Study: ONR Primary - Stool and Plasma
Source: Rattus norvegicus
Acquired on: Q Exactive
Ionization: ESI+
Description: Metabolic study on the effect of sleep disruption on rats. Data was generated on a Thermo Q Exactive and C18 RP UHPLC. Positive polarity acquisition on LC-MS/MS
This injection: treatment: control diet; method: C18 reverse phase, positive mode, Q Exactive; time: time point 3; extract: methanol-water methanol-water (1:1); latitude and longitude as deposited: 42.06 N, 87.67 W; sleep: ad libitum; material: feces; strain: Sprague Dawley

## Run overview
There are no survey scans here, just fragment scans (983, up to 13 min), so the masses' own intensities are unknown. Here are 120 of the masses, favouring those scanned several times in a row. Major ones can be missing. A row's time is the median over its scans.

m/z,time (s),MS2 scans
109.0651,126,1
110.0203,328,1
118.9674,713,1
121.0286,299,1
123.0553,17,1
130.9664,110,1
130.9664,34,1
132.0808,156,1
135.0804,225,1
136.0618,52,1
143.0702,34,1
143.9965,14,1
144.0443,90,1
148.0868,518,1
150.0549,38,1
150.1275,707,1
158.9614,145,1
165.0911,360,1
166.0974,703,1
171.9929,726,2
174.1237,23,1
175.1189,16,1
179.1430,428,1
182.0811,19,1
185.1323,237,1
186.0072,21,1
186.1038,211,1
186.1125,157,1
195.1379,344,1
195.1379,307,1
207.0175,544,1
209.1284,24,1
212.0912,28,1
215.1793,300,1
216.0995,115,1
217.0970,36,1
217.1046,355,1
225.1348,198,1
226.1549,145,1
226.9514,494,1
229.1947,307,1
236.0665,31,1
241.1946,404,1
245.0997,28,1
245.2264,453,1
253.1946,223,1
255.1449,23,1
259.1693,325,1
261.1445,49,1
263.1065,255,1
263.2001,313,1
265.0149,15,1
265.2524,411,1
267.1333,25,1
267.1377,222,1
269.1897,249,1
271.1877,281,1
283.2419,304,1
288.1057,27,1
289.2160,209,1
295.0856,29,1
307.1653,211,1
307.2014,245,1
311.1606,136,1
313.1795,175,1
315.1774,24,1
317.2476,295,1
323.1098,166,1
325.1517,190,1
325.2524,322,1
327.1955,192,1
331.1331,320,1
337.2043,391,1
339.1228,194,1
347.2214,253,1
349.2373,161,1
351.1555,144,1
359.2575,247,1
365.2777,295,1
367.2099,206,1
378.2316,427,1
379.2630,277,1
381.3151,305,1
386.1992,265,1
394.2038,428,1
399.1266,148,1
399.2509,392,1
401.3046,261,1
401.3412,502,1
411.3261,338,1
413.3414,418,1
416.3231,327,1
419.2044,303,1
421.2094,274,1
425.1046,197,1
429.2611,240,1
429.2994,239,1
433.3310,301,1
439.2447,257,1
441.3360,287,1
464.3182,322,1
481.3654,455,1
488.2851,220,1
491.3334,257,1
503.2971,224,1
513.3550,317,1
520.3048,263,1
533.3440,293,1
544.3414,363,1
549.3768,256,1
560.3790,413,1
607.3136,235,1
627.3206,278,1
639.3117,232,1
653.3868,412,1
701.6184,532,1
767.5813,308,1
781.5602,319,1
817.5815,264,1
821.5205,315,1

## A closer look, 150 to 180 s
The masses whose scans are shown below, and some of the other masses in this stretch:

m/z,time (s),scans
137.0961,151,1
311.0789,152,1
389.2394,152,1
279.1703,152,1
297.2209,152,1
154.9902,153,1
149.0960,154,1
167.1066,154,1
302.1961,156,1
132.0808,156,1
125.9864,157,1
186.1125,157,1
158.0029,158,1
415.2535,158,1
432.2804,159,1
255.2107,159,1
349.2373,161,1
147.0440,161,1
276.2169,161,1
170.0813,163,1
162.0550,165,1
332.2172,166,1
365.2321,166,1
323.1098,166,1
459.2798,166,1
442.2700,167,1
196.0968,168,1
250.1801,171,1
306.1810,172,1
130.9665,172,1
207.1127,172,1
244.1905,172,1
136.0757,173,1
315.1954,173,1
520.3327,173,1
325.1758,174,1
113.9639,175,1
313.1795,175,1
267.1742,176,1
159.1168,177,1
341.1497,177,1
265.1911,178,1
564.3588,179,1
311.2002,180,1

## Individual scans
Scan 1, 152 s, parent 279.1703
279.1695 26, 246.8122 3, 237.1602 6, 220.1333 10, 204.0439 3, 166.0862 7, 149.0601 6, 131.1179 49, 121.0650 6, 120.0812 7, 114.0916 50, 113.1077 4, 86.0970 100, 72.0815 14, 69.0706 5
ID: [M+H]+ of C15H22N2O3; a weak lead is H-Leu-Phe-OH, CC(C)CC(N)C(=O)NC(Cc1ccccc1)C(=O)O or something close to it. Class: Carboxylic acids and derivatives. This scan alone may not settle the call.
Ranked candidates for C15H22N2O3 [M+H]+:
- 0.47 H-Leu-Phe-OH, CC(C)CC(N)C(=O)NC(Cc1ccccc1)C(=O)O
- 0.06 H-Ile-Phe, CCC(C)C(N)C(=O)NC(Cc1ccccc1)C(=O)O
- 0.47 other

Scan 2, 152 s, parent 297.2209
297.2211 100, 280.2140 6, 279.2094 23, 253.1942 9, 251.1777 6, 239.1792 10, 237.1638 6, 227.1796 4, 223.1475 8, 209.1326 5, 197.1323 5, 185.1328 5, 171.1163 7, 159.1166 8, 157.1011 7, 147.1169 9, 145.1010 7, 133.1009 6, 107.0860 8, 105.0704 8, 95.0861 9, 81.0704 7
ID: By mass alone: 159.1166 C12H15+, 147.1169 C11H15+, 107.0860 C8H11+, 105.0704 C8H9+, 95.0861 C7H11+. Formula: undetermined. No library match.

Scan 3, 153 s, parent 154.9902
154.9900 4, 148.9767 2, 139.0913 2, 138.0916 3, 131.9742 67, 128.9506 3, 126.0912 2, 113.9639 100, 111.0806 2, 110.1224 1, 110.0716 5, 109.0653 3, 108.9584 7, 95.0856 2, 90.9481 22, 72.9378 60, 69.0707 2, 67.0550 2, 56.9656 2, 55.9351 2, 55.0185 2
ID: Reads as inorganic or metal-containing ion.

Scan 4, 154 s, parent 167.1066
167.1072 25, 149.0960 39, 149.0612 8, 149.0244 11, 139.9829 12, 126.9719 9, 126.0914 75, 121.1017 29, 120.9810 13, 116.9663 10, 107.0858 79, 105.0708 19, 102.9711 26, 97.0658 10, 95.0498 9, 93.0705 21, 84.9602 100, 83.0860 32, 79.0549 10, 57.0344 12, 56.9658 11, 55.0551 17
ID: Losses from the precursor: H2O to 149.0960, CH2O2 to 121.1017, C2H4O2 to 107.0858. The ion is C10H15O2+. This scan alone may not settle the call.

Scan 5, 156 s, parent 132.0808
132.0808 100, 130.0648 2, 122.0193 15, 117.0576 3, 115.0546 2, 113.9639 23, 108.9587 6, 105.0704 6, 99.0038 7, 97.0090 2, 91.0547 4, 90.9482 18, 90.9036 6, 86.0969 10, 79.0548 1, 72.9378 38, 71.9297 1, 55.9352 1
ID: Losses from the precursor: HCN to 105.0704. Fragment formulas: 115.0546 C9H7+, 105.0704 C8H9+, 91.0547 C7H7+. Best ion formula, uncertain: C9H10N+.

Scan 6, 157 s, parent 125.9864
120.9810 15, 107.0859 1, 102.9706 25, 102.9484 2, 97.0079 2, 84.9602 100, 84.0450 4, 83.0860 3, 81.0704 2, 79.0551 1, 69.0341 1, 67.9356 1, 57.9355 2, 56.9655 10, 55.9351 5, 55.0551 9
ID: Probably not a sample metabolite as such: calcium adduct ion, CaC3H4NO2+.

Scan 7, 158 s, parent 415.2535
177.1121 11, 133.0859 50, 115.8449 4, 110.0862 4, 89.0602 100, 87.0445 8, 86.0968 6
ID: Fragment formulas: 177.1121 C8H17O4+, 133.0859 C6H13O3+, 89.0602 C4H9O2+, 87.0445 C4H7O2+. Nonaethylene glycol, OCCOCCOCCOCCOCCOCCOCCOCCOCCO; C18H38O10, [M+H]+. No standard was run.
Ranked candidates for C18H38O10 [M+H]+:
- 0.92 Nonaethylene glycol, OCCOCCOCCOCCOCCOCCOCCOCCOCCO
- 0.08 other

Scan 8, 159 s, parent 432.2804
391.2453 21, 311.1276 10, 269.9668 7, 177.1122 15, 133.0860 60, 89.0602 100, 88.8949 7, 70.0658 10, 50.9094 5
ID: Comes out with scan 7, and together they fit one molecule, C18H38O10, as [M+H]+ there and [M+NH4]+ here. Fragment formulas: 177.1122 C8H17O4+, 133.0860 C6H13O3+, 89.0602 C4H9O2+. [M+NH4]+ of C18H38O10, probably Nonaethylene glycol, OCCOCCOCCOCCOCCOCCOCCOCCOCCO.
Ranked candidates for C18H38O10 [M+NH4]+:
- 0.84 Nonaethylene glycol, OCCOCCOCCOCCOCCOCCOCCOCCOCCO
- 0.16 other

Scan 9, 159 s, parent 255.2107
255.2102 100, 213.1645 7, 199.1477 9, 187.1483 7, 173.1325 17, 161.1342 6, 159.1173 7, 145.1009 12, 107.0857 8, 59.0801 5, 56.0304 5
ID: Losses from the precursor: C3H6 to 213.1645, C4H8 to 199.1477, C5H8 to 187.1483. Peaks explained: 199.1477 C15H19+, 187.1483 C14H19+, 173.1325 C13H17+, 159.1173 C12H15+, 145.1009 C11H13+, 107.0857 C8H11+. C19H27+; most likely C19H30O2 as [M+H-2H2O]+. No structure assigned. Class: Steroids and steroid derivatives.

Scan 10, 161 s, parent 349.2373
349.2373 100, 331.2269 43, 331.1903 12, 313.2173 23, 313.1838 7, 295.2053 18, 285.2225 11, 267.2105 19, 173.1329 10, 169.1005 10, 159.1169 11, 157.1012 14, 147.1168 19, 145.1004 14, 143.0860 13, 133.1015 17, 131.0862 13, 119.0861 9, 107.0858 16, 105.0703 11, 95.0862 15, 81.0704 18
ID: Losses from the precursor: H2O to 331.2269, 2 H2O to 313.2173, 3 H2O to 295.2053, CH2O2 + H2O to 285.2225. By mass alone: 147.1168 C11H15+, 133.1015 C10H13+, 107.0858 C8H11+, 95.0862 C7H11+, 81.0704 C6H9+. Formula: undetermined. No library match.

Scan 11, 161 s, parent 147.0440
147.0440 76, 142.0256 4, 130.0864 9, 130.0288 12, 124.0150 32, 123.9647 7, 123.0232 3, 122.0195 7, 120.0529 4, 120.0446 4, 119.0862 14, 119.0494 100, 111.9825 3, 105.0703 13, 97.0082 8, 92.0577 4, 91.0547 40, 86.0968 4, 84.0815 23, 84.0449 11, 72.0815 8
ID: Losses from the precursor: CO to 119.0494. By mass alone: 91.0547 C7H7+, 84.0449 C4H6NO+. Possible markers: 91.0547 (benzyl or tropylium). Formula: undetermined. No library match.

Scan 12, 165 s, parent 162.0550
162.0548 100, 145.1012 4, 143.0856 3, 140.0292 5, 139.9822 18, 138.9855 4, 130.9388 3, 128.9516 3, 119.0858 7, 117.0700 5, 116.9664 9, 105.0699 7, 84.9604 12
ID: Best ion formula, uncertain: C9H8NO2+. This scan alone may not settle the call.

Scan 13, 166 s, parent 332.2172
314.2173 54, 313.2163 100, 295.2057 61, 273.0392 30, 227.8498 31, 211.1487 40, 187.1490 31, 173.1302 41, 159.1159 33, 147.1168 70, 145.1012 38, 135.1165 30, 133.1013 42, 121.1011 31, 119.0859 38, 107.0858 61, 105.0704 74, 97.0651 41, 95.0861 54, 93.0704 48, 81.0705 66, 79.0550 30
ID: C15H30N3O5+; most likely C15H29N3O5 as [M+H]+. No structure assigned. Class: Carboxylic acids and derivatives. This scan alone may not settle the call.
Ranked candidates for C15H29N3O5 [M+H]+:
- 0.13 Ser-Ile-Ile, CCC(C)C(NC(=O)C(NC(=O)C(N)CO)C(C)CC)C(=O)O
- 0.08 Ser-Ile-Leu, CCC(C)C(NC(=O)C(N)CO)C(=O)NC(CC(C)C)C(=O)O
- 0.03 Ser-Leu-Leu, CC(C)CC(NC(=O)C(CC(C)C)NC(=O)C(N)CO)C(=O)O
- 0.03 Ser-Leu-Ile, CCC(C)C(NC(=O)C(CC(C)C)NC(=O)C(N)CO)C(=O)O
- 0.73 other

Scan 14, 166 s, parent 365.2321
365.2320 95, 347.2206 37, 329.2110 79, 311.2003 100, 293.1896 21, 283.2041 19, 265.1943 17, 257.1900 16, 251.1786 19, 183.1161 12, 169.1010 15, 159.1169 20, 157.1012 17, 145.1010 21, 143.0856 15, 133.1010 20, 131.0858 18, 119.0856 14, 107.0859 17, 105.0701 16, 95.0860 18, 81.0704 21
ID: Losses from the precursor: 2 H2O to 329.2110, 3 H2O to 311.2003. Fragments: 329.2110 C21H29O3+, 311.2003 C21H27O2+, 145.1010 C11H13+. C21H33O5+; most likely C21H32O5 as [M+H]+. No structure assigned.
Ranked candidates for C21H32O5 [M+H]+:
- 0.27 3a,11b,21-Trihydroxy-20-oxo-5b-pregnan-18-al, CC12CCC(O)CC1CCC1C2C(O)CC2(C=O)C(C(=O)CO)CCC12
- 0.16 Tetrahydrocortisone, CC12CCC(O)CC1CCC1C2C(=O)CC2(C)C1CCC2(O)C(=O)CO
- 0.05 Tetrahydroaldosterone, CC12CCC(O)CC1CCC1C2C2CC3(C(O)O2)C(C(=O)CO)CCC13
- 0.52 other

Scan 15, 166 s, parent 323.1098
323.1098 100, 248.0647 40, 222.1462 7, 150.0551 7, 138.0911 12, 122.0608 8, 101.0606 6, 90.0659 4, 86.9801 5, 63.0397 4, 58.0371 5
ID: Best ion formula, uncertain: C14H20NaO7+. This ion alone may not settle the call.

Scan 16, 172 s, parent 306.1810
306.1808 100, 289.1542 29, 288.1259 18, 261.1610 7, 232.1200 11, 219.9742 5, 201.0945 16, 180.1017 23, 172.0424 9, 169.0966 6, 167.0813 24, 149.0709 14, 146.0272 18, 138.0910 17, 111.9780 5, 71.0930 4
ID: Losses from the precursor: NH3 to 289.1542, CH3NO to 261.1610. Best ion formula, uncertain: C16H24N3O3+.

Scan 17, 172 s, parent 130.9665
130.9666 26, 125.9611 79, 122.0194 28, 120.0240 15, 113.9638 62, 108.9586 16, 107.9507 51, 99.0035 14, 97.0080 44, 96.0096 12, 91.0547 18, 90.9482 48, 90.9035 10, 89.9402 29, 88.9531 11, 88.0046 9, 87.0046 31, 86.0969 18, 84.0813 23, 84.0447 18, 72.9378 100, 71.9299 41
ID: Probably not a sample metabolite as such: iron adduct ion, FeC2H5NO2+.

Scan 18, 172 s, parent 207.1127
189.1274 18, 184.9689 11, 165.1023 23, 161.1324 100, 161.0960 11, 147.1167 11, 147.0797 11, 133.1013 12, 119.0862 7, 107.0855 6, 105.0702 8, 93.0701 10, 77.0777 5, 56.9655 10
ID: Losses from the precursor: C2H2O to 165.1023. The ion is C11H15N2O2+. This scan alone may not settle the call. Much of the strong signal is not assigned to this ion.

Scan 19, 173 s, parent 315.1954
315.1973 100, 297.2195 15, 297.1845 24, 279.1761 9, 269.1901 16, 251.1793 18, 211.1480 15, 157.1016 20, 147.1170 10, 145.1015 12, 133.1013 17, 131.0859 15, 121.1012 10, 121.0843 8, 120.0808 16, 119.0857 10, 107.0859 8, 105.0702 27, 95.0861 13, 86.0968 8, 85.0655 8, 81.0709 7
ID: Losses from the precursor: H2O to 297.1845, 2 H2O to 279.1761, CH2O2 to 269.1901, CH2O2 + H2O to 251.1793. By mass alone: 157.1016 C12H13+, 133.1013 C10H13+, 131.0859 C10H11+, 120.0808 C8H10N+, 105.0702 C8H9+. Possible markers: 120.0808 (phenylalanine immonium). Formula: undetermined. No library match.

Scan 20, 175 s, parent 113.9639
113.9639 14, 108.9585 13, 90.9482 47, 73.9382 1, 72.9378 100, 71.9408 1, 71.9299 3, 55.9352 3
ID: Probably not a sample metabolite as such: iron adduct ion, FeC2H4NO+.

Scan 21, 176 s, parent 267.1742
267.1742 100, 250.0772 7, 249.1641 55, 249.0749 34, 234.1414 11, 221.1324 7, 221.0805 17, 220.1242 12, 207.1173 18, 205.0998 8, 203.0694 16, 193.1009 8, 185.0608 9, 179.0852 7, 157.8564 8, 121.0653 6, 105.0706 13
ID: Losses from the precursor: H2O to 249.1641, C2H6O to 221.1324. Assigned product ions: 249.1641 C19H21+, 207.1173 C16H15+, 193.1009 C15H13+, 105.0706 C8H9+. C19H23O+; most likely C19H22O as [M+H]+. No structure assigned.

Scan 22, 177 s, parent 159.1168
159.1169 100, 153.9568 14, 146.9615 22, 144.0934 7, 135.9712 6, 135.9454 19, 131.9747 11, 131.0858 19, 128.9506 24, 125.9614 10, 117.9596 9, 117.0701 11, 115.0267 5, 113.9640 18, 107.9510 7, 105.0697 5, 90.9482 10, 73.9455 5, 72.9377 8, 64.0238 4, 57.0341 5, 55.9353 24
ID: Losses from the precursor: C2H4 to 131.0858, C3H6 to 117.0701. The ion is C12H15+. This scan alone may not settle the call. Much of the strong signal is not assigned to this ion.

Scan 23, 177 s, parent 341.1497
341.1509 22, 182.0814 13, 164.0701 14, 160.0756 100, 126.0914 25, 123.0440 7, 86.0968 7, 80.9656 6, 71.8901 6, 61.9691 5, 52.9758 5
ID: Candidate ion formulas, none certain: C19H21N2O4+ 0.83. Top candidate: [M+H]+ of C19H20N2O4. Under C19H21N2O4+: assigned ions: 182.0814 C9H12NO3+, 164.0701 C9H10NO2+, 160.0756 C10H10NO+, 126.0914 C7H12NO+. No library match.

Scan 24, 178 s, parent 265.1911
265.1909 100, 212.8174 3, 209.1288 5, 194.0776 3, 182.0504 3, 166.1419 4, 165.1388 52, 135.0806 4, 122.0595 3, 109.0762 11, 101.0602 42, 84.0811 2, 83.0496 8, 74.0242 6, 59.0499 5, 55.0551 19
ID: Peaks explained: 165.1388 C10H17N2+, 109.0762 C6H9N2+, 101.0602 C5H9O2+, 83.0496 C5H7O+, 74.0242 C2H4NO2+, 55.0551 C4H7+. Best ion formula, uncertain: C15H25N2O2+.

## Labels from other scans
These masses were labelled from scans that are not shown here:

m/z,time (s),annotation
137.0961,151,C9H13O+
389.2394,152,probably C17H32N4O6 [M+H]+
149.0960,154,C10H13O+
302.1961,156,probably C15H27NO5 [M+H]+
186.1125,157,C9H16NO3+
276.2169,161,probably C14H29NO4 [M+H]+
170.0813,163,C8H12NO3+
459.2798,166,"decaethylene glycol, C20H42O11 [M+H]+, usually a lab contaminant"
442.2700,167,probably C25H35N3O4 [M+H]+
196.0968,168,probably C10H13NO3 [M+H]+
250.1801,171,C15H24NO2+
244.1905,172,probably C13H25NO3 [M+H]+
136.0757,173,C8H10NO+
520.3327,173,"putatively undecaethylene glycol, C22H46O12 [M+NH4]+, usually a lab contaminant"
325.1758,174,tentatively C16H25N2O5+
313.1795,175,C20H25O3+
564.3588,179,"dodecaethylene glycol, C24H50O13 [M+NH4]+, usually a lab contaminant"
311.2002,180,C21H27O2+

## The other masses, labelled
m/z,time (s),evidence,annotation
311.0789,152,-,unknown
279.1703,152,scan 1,"tentatively H-Leu-Phe-OH or an isomer, C15H22N2O3 [M+H]+"
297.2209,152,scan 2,unknown
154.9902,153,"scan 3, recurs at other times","probably an inorganic or metal-containing ion (perhaps background, or a peak's tail)"
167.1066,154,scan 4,probably C10H15O2+
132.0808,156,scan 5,tentatively C9H10N+
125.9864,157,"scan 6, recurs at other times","probably a calcium adduct ion (perhaps background, or a peak's tail)"
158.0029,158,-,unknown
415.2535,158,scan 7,"Nonaethylene glycol, C18H38O10 [M+H]+, usually a lab contaminant"
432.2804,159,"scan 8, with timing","probably [M+NH4]+ of the molecule that gives 415.2535 (Nonaethylene glycol), usually a lab contaminant"
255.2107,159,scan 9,probably C19H30O2 [M+H-2H2O]+
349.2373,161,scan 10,unknown
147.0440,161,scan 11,unknown
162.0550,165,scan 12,tentatively C9H8NO2+
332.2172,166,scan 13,probably C15H29N3O5 [M+H]+
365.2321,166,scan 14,probably C21H32O5 [M+H]+
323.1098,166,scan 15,tentatively C14H20NaO7+
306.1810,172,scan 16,tentatively C16H24N3O3+
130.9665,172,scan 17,probably an iron adduct ion
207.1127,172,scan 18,probably C11H15N2O2+ (the spectrum may be mixed)
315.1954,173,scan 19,unknown
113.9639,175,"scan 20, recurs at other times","probably an iron adduct ion (perhaps background, or a peak's tail)"
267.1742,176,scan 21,probably C19H22O [M+H]+
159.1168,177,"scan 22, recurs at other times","probably C12H15+ (the spectrum may be mixed) (perhaps background, or a peak's tail)"
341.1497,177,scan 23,unknown
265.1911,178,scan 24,tentatively C15H25N2O2+

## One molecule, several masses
- At 158 s, 2 masses probably come from one molecule, Nonaethylene glycol (C18H38O10), usually a lab contaminant: 415.2535 [M+H]+ and 432.2804 [M+NH4]+.